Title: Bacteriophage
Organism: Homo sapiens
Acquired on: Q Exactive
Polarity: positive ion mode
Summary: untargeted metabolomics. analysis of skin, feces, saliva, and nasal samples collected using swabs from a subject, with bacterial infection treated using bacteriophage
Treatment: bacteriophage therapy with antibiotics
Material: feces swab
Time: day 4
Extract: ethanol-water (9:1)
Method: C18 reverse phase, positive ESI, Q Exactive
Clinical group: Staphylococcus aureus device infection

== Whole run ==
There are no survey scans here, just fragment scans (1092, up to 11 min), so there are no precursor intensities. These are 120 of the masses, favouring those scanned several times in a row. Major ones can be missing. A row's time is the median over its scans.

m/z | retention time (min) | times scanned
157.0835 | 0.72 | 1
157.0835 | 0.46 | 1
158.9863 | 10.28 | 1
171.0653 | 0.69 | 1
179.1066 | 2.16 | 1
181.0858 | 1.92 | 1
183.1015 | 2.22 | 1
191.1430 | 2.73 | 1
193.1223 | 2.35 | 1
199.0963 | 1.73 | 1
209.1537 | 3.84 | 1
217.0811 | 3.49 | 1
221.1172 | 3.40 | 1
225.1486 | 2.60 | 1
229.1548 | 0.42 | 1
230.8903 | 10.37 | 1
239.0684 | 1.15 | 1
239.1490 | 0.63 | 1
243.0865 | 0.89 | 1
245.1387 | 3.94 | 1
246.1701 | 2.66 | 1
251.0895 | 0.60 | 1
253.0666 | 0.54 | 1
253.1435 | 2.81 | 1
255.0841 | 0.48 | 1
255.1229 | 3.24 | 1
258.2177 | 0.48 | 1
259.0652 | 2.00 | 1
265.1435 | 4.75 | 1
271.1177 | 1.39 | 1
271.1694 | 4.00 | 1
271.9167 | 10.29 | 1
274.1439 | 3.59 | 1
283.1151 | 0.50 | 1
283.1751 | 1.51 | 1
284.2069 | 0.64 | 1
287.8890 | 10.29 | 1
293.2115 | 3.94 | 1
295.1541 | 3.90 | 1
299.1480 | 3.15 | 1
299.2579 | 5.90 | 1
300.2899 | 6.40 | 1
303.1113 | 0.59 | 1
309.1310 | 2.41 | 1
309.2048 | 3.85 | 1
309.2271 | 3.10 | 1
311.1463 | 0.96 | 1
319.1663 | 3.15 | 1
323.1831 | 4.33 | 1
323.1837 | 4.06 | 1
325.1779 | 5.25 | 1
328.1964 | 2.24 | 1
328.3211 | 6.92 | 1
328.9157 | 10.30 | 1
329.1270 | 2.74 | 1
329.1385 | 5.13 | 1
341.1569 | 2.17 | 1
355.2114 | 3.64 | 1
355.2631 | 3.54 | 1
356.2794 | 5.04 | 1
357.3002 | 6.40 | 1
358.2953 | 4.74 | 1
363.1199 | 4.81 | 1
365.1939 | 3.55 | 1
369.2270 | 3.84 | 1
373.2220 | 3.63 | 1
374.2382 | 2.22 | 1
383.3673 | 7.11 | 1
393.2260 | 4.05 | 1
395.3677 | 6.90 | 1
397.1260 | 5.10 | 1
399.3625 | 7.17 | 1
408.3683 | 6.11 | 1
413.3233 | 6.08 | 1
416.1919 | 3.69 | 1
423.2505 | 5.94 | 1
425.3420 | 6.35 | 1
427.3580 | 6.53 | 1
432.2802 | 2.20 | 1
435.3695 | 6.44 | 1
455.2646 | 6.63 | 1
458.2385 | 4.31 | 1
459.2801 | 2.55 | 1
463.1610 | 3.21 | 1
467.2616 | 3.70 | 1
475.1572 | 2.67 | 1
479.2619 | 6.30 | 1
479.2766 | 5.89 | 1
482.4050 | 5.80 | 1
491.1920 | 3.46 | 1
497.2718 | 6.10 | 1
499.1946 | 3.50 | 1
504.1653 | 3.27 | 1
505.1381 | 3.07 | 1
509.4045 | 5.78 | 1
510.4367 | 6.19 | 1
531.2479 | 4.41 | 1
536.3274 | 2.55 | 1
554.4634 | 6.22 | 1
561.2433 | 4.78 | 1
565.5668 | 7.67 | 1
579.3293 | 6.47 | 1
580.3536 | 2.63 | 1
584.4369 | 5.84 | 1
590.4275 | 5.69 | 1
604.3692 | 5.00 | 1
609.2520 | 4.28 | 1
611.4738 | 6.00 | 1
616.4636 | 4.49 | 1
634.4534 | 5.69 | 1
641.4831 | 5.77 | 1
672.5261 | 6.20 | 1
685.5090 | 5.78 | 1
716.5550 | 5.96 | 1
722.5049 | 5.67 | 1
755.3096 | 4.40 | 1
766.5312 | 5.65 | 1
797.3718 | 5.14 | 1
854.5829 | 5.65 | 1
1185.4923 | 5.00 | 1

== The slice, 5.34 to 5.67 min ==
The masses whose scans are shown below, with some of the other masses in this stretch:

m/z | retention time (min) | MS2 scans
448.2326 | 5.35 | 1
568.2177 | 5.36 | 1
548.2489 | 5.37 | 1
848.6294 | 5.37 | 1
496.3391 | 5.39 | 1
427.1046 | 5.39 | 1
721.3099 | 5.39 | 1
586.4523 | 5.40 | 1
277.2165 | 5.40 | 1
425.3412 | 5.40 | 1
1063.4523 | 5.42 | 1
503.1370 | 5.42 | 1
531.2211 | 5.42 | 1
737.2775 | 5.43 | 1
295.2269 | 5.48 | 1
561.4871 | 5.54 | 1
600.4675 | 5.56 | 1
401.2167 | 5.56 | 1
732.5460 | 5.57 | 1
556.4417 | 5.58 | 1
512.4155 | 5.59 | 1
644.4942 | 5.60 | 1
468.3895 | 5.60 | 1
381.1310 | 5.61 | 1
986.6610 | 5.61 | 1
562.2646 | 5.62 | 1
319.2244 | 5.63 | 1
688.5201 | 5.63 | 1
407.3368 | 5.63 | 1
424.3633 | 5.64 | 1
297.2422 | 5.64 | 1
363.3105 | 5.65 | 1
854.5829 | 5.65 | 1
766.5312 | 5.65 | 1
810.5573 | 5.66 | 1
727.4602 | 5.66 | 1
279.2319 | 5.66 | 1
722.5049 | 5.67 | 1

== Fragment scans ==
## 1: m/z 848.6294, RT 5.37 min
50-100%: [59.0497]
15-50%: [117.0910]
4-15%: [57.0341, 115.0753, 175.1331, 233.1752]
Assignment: [M+NH4]+ of C42H86O15, probably CC(O)COC(C)COC(C)COC(C)COC(C)COC(C)COC(C)COC(C)COC(C)COC(C)COC(C)COC(C)COC(C)COC(C)CO. Confidence 0.80. Likely class: Organooxygen compounds.
Possible structures for C42H86O15 [M+NH4]+ (probability): CC(O)COC(C)COC(C)COC(C)COC(C)COC(C)COC(C)COC(C)COC(C)COC(C)COC(C)COC(C)COC(C)COC(C)CO: 0.80; something else: 0.20
Peaks: 57.0341 C3H5O+; 59.0497 C3H7O+; 115.0753 C6H11O2+; 117.0910 C6H13O2+; 175.1331 C9H19O3+; 233.1752 C12H25O4+

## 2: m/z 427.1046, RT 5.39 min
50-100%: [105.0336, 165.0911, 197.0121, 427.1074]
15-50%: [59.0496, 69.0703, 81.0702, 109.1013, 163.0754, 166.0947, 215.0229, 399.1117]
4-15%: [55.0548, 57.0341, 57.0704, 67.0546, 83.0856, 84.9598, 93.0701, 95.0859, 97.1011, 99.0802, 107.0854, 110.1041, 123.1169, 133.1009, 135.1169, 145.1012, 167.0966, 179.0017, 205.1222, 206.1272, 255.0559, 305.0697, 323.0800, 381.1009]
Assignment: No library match. Tentative formulas, best first: C19H23O9S+ 0.12. By mass alone: 135.1169 C10H15+, 133.1009 C10H13+, 123.1169 C9H15+, 109.1013 C8H13+, 107.0854 C8H11+, 97.1011 C7H13+, 95.0859 C7H11+, 93.0701 C7H9+, 83.0856 C6H11+, 81.0702 C6H9+, 69.0703 C5H9+, 59.0496 C3H7O+, 57.0704 C4H9+, 57.0341 C3H5O+, 55.0548 C4H7+.

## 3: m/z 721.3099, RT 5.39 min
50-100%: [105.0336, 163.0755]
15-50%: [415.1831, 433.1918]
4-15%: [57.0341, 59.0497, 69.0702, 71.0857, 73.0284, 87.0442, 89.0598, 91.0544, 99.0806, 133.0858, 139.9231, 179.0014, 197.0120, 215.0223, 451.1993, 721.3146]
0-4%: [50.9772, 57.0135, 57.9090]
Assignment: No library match. Tentative formulas, best first: C38H49N4O6S2+ 0.22. By mass alone: 133.0858 C6H13O3+, 99.0806 C6H11O+, 89.0598 C4H9O2+, 87.0442 C4H7O2+, 73.0284 C3H5O2+, 69.0702 C5H9+, 59.0497 C3H7O+.

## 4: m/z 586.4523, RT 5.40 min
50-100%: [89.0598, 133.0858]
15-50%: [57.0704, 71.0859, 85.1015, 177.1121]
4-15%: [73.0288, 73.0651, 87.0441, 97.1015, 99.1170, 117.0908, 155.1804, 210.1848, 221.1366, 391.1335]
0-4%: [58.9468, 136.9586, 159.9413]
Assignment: Tentatively CCCCCCCCCCCOCCOCCOCCOCCOCCOCCOCCOCCOCCO or a related isomer (C29H60O10, [M+NH4]+). Confidence 0.60. Likely class: Organooxygen compounds.
Peaks: 57.0704 C4H9+; 71.0859 C5H11+; 73.0288 C3H5O2+; 73.0651 C4H9O+; 85.1015 C6H13+; 87.0441 C4H7O2+; 89.0598 C4H9O2+; 97.1015 C7H13+; 99.1170 C7H15+; 117.0908 C6H13O2+; 133.0858 C6H13O3+; 155.1804 C11H23+; 177.1121 C8H17O4+; 210.1848 C13H24NO+

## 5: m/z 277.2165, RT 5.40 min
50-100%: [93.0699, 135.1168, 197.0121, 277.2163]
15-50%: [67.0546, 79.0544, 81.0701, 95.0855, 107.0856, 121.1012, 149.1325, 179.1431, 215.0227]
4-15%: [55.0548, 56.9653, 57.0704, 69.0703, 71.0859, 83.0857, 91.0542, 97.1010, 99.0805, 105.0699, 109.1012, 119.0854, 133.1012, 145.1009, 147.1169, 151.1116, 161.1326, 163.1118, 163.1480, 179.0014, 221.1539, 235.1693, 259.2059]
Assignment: The ion is C18H29O2+. Confidence 1.00.
Peaks: 55.0548 C4H7+; 57.0704 C4H9+; 67.0546 C5H7+; 69.0703 C5H9+; 71.0859 C5H11+; 79.0544 C6H7+; 81.0701 C6H9+; 83.0857 C6H11+; 91.0542 C7H7+; 93.0699 C7H9+; 95.0855 C7H11+; 97.1010 C7H13+; 99.0805 C6H11O+; 105.0699 C8H9+; 107.0856 C8H11+; 109.1012 C8H13+; 119.0854 C9H11+; 121.1012 C9H13+; 133.1012 C10H13+; 135.1168 C10H15+; 145.1009 C11H13+; 147.1169 C11H15+; 149.1325 C11H17+; 151.1116 C10H15O+; 161.1326 C12H17+; 163.1118 C11H15O+; 163.1480 C12H19+; 179.1431 C12H19O+ loss of C6H10O; 221.1539 C14H21O2+ loss of C4H8; 235.1693 C15H23O2+ loss of C3H6; 259.2059 C18H27O+ loss of H2O; 277.2163 C18H29O2+ (precursor)

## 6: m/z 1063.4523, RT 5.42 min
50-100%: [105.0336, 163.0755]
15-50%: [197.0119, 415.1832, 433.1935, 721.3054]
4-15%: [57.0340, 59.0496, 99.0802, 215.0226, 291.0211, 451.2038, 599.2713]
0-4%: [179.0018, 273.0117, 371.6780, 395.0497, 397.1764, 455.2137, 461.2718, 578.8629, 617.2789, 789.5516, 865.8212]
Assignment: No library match. No formula scored well. By mass alone: 99.0802 C6H11O+, 59.0496 C3H7O+, 57.0340 C3H5O+.

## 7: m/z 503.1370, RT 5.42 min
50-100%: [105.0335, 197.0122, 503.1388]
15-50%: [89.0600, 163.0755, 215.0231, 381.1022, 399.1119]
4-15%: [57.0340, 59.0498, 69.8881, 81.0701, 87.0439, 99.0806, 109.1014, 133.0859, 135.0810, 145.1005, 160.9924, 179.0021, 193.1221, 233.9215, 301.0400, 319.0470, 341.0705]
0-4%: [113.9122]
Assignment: Ion formula probably C19H28NaO14+. The call may need more than this one scan. Confidence 0.57.
Peaks: 57.0340 C3H5O+; 59.0498 C3H7O+; 81.0701 C6H9+; 87.0439 C4H7O2+; 89.0600 C4H9O2+; 99.0806 C6H11O+; 105.0335 C7H5O+; 109.1014 C8H13+; 133.0859 C6H13O3+; 135.0810 C9H11O+; 145.1005 C11H13+; 163.0755 C10H11O2+; 193.1221 C12H17O2+; 301.0400 C8H13O12+; 381.1022 C14H21O12+; 399.1119 C12H24NaO13+; 503.1388 C19H28NaO14+ (precursor)

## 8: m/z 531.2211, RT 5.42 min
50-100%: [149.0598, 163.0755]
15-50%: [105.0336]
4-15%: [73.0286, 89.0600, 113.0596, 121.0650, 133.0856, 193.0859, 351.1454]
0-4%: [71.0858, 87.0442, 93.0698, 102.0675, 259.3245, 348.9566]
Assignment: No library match. Tentative formulas, best first: C28H35O10+ 0.23. By mass alone: 133.0856 C6H13O3+, 121.0650 C8H9O+, 113.0596 C6H9O2+, 89.0600 C4H9O2+.

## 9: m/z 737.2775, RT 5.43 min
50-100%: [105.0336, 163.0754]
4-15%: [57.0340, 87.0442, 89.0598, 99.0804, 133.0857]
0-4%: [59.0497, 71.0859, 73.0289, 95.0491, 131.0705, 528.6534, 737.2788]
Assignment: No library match. No formula scored well. By mass alone: 133.0857 C6H13O3+, 99.0804 C6H11O+, 89.0598 C4H9O2+.

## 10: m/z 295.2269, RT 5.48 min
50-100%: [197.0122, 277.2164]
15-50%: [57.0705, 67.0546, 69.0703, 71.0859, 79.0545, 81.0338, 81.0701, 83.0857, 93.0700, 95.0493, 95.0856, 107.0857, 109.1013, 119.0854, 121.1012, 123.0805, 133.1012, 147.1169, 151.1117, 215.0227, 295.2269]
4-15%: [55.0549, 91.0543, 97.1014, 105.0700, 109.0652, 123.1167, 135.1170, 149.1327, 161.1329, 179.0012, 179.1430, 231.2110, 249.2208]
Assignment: Ion C18H31O3+, likely [M+H]+ of C18H30O3; structure open. Confidence 0.84.
Peaks: 55.0549 C4H7+; 57.0705 C4H9+; 67.0546 C5H7+; 69.0703 C5H9+; 71.0859 C5H11+; 79.0545 C6H7+; 81.0338 C5H5O+; 81.0701 C6H9+; 83.0857 C6H11+; 91.0543 C7H7+; 93.0700 C7H9+; 95.0493 C6H7O+; 95.0856 C7H11+; 97.1014 C7H13+; 105.0700 C8H9+; 107.0857 C8H11+; 109.0652 C7H9O+; 109.1013 C8H13+; 119.0854 C9H11+; 121.1012 C9H13+; 123.0805 C8H11O+; 123.1167 C9H15+; 133.1012 C10H13+; 135.1170 C10H15+; 147.1169 C11H15+; 149.1327 C11H17+; 151.1117 C10H15O+; 161.1329 C12H17+; 179.1430 C12H19O+; 231.2110 C17H27+ loss of CH2O2 + H2O; 249.2208 C17H29O+ loss of CH2O2; 277.2164 C18H29O2+ loss of H2O; 295.2269 C18H31O3+ (precursor)

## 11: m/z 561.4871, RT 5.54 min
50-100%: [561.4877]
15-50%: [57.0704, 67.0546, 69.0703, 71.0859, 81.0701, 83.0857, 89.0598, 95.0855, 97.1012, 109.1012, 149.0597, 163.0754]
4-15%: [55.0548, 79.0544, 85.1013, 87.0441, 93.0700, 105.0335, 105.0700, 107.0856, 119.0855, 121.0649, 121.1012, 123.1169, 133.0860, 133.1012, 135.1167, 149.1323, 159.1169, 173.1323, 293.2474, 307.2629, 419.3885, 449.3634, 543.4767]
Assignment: Ion formula probably C36H65O4+. Confidence 0.56.
Peaks: 55.0548 C4H7+; 57.0704 C4H9+; 67.0546 C5H7+; 69.0703 C5H9+; 71.0859 C5H11+; 79.0544 C6H7+; 81.0701 C6H9+; 83.0857 C6H11+; 85.1013 C6H13+; 87.0441 C4H7O2+; 93.0700 C7H9+; 95.0855 C7H11+; 97.1012 C7H13+; 105.0335 C7H5O+; 105.0700 C8H9+; 107.0856 C8H11+; 109.1012 C8H13+; 119.0855 C9H11+; 121.0649 C8H9O+; 121.1012 C9H13+; 123.1169 C9H15+; 133.1012 C10H13+; 135.1167 C10H15+; 149.0597 C9H9O2+; 149.1323 C11H17+; 159.1169 C12H15+; 163.0754 C10H11O2+; 173.1323 C13H17+; 293.2474 C19H33O2+; 307.2629 C20H35O2+; 419.3885 C28H51O2+; 449.3634 C28H49O4+; 543.4767 C36H63O3+ loss of H2O; 561.4877 C36H65O4+ (precursor)

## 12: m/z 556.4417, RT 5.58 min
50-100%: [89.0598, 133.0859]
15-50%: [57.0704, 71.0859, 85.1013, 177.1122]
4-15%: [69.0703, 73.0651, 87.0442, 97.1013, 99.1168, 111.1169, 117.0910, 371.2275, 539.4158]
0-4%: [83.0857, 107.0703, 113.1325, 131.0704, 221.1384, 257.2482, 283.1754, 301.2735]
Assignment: [M+NH4]+ of C28H58O9; probably Octaethylene glycol monododecyl ether, CCCCCCCCCCCCOCCOCCOCCOCCOCCOCCOCCOCCO or a near isomer. Confidence 0.74. Likely class: Organooxygen compounds.
Peaks: 57.0704 C4H9+; 69.0703 C5H9+; 71.0859 C5H11+; 73.0651 C4H9O+; 85.1013 C6H13+; 87.0442 C4H7O2+; 89.0598 C4H9O2+; 97.1013 C7H13+; 99.1168 C7H15+; 111.1169 C8H15+; 117.0910 C6H13O2+; 133.0859 C6H13O3+; 177.1122 C8H17O4+; 371.2275 C16H35O9+; 539.4158 C28H59O9+ loss of NH3

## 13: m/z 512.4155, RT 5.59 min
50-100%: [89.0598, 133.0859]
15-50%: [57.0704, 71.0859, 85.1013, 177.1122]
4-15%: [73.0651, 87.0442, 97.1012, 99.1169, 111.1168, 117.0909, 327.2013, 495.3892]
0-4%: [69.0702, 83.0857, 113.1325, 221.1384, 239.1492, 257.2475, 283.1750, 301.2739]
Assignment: Tentatively Dodecylheptaglycol, CCCCCCCCCCCCOCCOCCOCCOCCOCCOCCOCCO or a related isomer (C26H54O8, [M+NH4]+). Confidence 0.54. Likely class: Organooxygen compounds.
Peaks: 57.0704 C4H9+; 71.0859 C5H11+; 73.0651 C4H9O+; 85.1013 C6H13+; 87.0442 C4H7O2+; 89.0598 C4H9O2+; 97.1012 C7H13+; 99.1169 C7H15+; 111.1168 C8H15+; 117.0909 C6H13O2+; 133.0859 C6H13O3+; 177.1122 C8H17O4+; 327.2013 C14H31O8+; 495.3892 C26H55O8+ loss of NH3

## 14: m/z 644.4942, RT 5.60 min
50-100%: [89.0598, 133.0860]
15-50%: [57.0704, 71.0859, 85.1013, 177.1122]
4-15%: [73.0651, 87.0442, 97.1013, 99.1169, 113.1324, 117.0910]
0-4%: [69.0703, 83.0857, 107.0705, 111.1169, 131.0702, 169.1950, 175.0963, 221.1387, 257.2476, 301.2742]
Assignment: Tentatively CCCCCCCCCCCCOCCOCCOCCOCCOCCOCCOCCOCCOCCOCCO or a related isomer (C32H66O11, [M+NH4]+). Confidence 0.54. Likely class: Organooxygen compounds.
Peaks: 57.0704 C4H9+; 71.0859 C5H11+; 73.0651 C4H9O+; 85.1013 C6H13+; 87.0442 C4H7O2+; 89.0598 C4H9O2+; 97.1013 C7H13+; 99.1169 C7H15+; 113.1324 C8H17+; 117.0910 C6H13O2+; 133.0860 C6H13O3+; 177.1122 C8H17O4+

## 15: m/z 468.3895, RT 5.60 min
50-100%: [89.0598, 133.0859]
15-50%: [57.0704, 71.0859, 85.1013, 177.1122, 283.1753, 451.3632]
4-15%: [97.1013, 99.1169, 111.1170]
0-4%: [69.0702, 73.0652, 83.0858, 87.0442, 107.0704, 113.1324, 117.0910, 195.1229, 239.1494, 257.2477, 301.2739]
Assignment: Tentatively Hexaethylene glycol monododecyl ether, CCCCCCCCCCCCOCCOCCOCCOCCOCCOCCO or a related isomer (C24H50O7, [M+NH4]+). Confidence 0.57. Likely class: Organooxygen compounds.
Peaks: 57.0704 C4H9+; 71.0859 C5H11+; 85.1013 C6H13+; 97.1013 C7H13+; 99.1169 C7H15+; 111.1170 C8H15+; 283.1753 C12H27O7+; 451.3632 C24H51O7+ loss of NH3

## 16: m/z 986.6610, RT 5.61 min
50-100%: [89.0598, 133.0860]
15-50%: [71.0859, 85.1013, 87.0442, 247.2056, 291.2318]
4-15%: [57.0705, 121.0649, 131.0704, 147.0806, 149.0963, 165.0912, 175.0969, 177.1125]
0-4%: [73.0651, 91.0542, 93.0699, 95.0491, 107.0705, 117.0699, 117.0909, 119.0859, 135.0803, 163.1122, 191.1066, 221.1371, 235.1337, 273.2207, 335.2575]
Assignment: Tentatively CCCCCCCCCc1ccc(OCCOCCOCCOCCOCCOCCOCCOCCOCCOCCOCCOCCOCCOCCOCCOCCOCCO)cc1 or a related isomer (C49H92O18, [M+NH4]+). Confidence 0.52.
Possible structures for C49H92O18 [M+NH4]+ (probability): CCCCCCCCCc1ccc(OCCOCCOCCOCCOCCOCCOCCOCCOCCOCCOCCOCCOCCOCCOCCOCCOCCO)cc1: 0.37; CCCCCCC(C)(C)c1ccc(OCCOCCOCCOCCOCCOCCOCCOCCOCCOCCOCCOCCOCCOCCOCCOCCOCCO)cc1: 0.08; CCCCCC(C)(CC)c1ccc(OCCOCCOCCOCCOCCOCCOCCOCCOCCOCCOCCOCCOCCOCCOCCOCCOCCO)cc1: 0.07; something else: 0.48
Peaks: 57.0705 C4H9+; 71.0859 C5H11+; 85.1013 C6H13+; 87.0442 C4H7O2+; 89.0598 C4H9O2+; 121.0649 C8H9O+; 131.0704 C6H11O3+; 133.0860 C6H13O3+; 147.0806 C10H11O+; 149.0963 C10H13O+; 165.0912 C10H13O2+; 175.0969 C8H15O4+; 177.1125 C8H17O4+; 247.2056 C17H27O+; 291.2318 C19H31O2+

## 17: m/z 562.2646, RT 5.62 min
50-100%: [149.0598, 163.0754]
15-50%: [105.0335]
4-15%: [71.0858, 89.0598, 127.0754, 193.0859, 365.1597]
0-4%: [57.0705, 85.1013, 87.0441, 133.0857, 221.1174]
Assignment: Ion C29H40NO10+, likely [M+NH4]+ of C29H36O10; structure open. Confidence 0.90. Likely class: Benzene and substituted derivatives.
Peaks: 71.0858 C5H11+; 89.0598 C4H9O2+; 105.0335 C7H5O+; 127.0754 C7H11O2+; 149.0598 C9H9O2+; 163.0754 C10H11O2+; 193.0859 C11H13O3+; 365.1597 C19H25O7+

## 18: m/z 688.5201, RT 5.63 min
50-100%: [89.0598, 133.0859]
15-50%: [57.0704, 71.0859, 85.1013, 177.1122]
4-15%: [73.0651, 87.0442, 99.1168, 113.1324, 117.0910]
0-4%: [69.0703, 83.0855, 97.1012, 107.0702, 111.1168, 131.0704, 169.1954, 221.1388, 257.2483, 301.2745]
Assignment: Tentatively CCCCCCCCCCCCOCCOCCOCCOCCOCCOCCOCCOCCOCCOCCOCCO or a related isomer (C34H70O12, [M+NH4]+). Confidence 0.57. Likely class: Organooxygen compounds.
Peaks: 57.0704 C4H9+; 71.0859 C5H11+; 73.0651 C4H9O+; 85.1013 C6H13+; 87.0442 C4H7O2+; 89.0598 C4H9O2+; 99.1168 C7H15+; 113.1324 C8H17+; 117.0910 C6H13O2+; 133.0859 C6H13O3+; 177.1122 C8H17O4+

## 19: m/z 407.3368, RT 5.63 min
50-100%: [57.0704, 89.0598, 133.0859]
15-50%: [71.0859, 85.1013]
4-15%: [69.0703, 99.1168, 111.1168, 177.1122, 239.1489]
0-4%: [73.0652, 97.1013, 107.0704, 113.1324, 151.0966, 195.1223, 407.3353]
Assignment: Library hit: Laureth-5; C22H46O6; [M+H]+; C(CCCCCCCCCCC)OCCOCCOCCOCCOCCO. Chain isomers are possible. Compound class: Organooxygen compounds.
Peaks: 57.0704 C4H9+; 69.0703 C5H9+; 71.0859 C5H11+; 73.0652 C4H9O+; 85.1013 C6H13+; 97.1013 C7H13+; 99.1168 C7H15+; 111.1168 C8H15+; 113.1324 C8H17+; 151.0966 C6H15O4+; 195.1223 C8H19O5+; 239.1489 C10H23O6+; 407.3353 C22H47O6+ (precursor)

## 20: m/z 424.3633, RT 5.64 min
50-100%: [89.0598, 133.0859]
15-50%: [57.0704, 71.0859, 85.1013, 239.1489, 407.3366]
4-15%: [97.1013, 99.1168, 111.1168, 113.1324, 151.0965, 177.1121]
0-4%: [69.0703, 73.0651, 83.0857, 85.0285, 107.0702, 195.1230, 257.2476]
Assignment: Comes out with scan 19, and together they fit one molecule, C22H46O6, as [M+H]+ there and [M+NH4]+ here. Tentatively Laureth-5, CCCCCCCCCCCCOCCOCCOCCOCCOCCO or a related isomer (C22H46O6, [M+NH4]+). Confidence 0.69. Likely class: Organooxygen compounds.
Peaks: 57.0704 C4H9+; 71.0859 C5H11+; 85.1013 C6H13+; 97.1013 C7H13+; 99.1168 C7H15+; 111.1168 C8H15+; 113.1324 C8H17+; 151.0965 C6H15O4+; 239.1489 C10H23O6+; 407.3366 C22H47O6+ loss of NH3

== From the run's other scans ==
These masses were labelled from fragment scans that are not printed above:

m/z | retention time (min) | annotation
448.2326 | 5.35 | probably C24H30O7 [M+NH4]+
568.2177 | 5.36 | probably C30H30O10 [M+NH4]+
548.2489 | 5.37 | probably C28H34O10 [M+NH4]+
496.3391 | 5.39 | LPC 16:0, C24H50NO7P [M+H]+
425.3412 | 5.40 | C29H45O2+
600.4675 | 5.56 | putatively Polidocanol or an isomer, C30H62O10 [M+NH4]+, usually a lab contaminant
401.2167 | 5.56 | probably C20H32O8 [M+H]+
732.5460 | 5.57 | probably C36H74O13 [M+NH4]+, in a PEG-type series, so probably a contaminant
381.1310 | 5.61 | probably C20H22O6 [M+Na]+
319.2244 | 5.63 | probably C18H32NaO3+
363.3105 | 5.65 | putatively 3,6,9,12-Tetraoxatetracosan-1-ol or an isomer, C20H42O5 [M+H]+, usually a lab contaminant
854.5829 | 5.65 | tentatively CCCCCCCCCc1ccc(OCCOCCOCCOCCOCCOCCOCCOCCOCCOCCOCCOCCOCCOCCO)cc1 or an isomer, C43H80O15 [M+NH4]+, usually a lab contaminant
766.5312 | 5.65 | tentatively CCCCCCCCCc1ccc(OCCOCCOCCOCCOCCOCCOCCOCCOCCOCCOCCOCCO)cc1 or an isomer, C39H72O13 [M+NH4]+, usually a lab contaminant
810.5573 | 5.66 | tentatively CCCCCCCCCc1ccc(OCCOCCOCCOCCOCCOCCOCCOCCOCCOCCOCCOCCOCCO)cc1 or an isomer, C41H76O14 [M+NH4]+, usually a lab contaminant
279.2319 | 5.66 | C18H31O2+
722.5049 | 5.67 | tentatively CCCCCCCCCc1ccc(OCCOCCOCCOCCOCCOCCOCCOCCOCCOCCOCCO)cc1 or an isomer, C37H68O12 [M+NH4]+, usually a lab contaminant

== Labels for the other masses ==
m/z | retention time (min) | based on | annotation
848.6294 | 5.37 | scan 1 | likely CC(O)COC(C)COC(C)COC(C)COC(C)COC(C)COC(C)COC(C)COC(C)COC(C)COC(C)COC(C)COC(C)COC(C)CO, C42H86O15 [M+NH4]+, usually a lab contaminant
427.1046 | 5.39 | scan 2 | unlabelled
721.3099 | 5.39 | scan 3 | unlabelled
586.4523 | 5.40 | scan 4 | tentatively CCCCCCCCCCCOCCOCCOCCOCCOCCOCCOCCOCCOCCO or an isomer, C29H60O10 [M+NH4]+, usually a lab contaminant
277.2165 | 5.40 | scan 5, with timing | probably [M+H-H2O]+ of the molecule that gives 295.2269 (C18H30O3)
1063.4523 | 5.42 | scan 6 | unlabelled
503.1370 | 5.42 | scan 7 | tentatively C19H28NaO14+
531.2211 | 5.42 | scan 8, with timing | probably [M+H]+ of the molecule that gives 548.2489 (C28H34O10)
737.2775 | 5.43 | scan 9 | unlabelled
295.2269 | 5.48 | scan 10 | probably C18H30O3 [M+H]+
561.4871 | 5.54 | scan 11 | tentatively C36H65O4+
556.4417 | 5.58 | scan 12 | likely Octaethylene glycol monododecyl ether or an isomer, C28H58O9 [M+NH4]+, usually a lab contaminant
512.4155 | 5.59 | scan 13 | tentatively Dodecylheptaglycol or an isomer, C26H54O8 [M+NH4]+, usually a lab contaminant
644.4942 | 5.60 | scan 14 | tentatively CCCCCCCCCCCCOCCOCCOCCOCCOCCOCCOCCOCCOCCOCCO or an isomer, C32H66O11 [M+NH4]+, usually a lab contaminant
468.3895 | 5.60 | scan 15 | tentatively Hexaethylene glycol monododecyl ether or an isomer, C24H50O7 [M+NH4]+, usually a lab contaminant
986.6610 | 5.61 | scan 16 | tentatively CCCCCCCCCc1ccc(OCCOCCOCCOCCOCCOCCOCCOCCOCCOCCOCCOCCOCCOCCOCCOCCOCCO)cc1 or an isomer, C49H92O18 [M+NH4]+, usually a lab contaminant
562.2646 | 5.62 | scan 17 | probably C29H36O10 [M+NH4]+
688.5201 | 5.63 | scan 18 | tentatively CCCCCCCCCCCCOCCOCCOCCOCCOCCOCCOCCOCCOCCOCCOCCO or an isomer, C34H70O12 [M+NH4]+, usually a lab contaminant
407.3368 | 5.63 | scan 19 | putatively Laureth-5 or an isomer, C22H46O6 [M+H]+, usually a lab contaminant
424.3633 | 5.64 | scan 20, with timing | probably [M+NH4]+ of the molecule that gives 407.3368 (putatively Laureth-5 or an isomer), usually a lab contaminant
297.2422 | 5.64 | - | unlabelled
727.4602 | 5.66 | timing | probably [M+Na]+ of the molecule that gives 722.5049 (C37H68O12), usually a lab contaminant

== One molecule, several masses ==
- At 5.37 min, 2 masses probably come from one molecule, C28H34O10: 548.2489 [M+NH4]+ and 531.2211 [M+H]+.
- At 5.48 min, 2 masses probably come from one molecule, C18H30O3: 295.2269 [M+H]+ and 277.2165 [M+H-H2O]+.
- At 5.63 min, 2 masses probably come from one molecule, putatively Laureth-5 or an isomer (C22H46O6), usually a lab contaminant: 407.3368 [M+H]+ and 424.3633 [M+NH4]+.
- At 5.67 min, 2 masses probably come from one molecule, tentatively CCCCCCCCCc1ccc(OCCOCCOCCOCCOCCOCCOCCOCCOCCOCCOCCO)cc1 or an isomer (C37H68O12), usually a lab contaminant: 722.5049 [M+NH4]+ and 727.4602 [M+Na]+.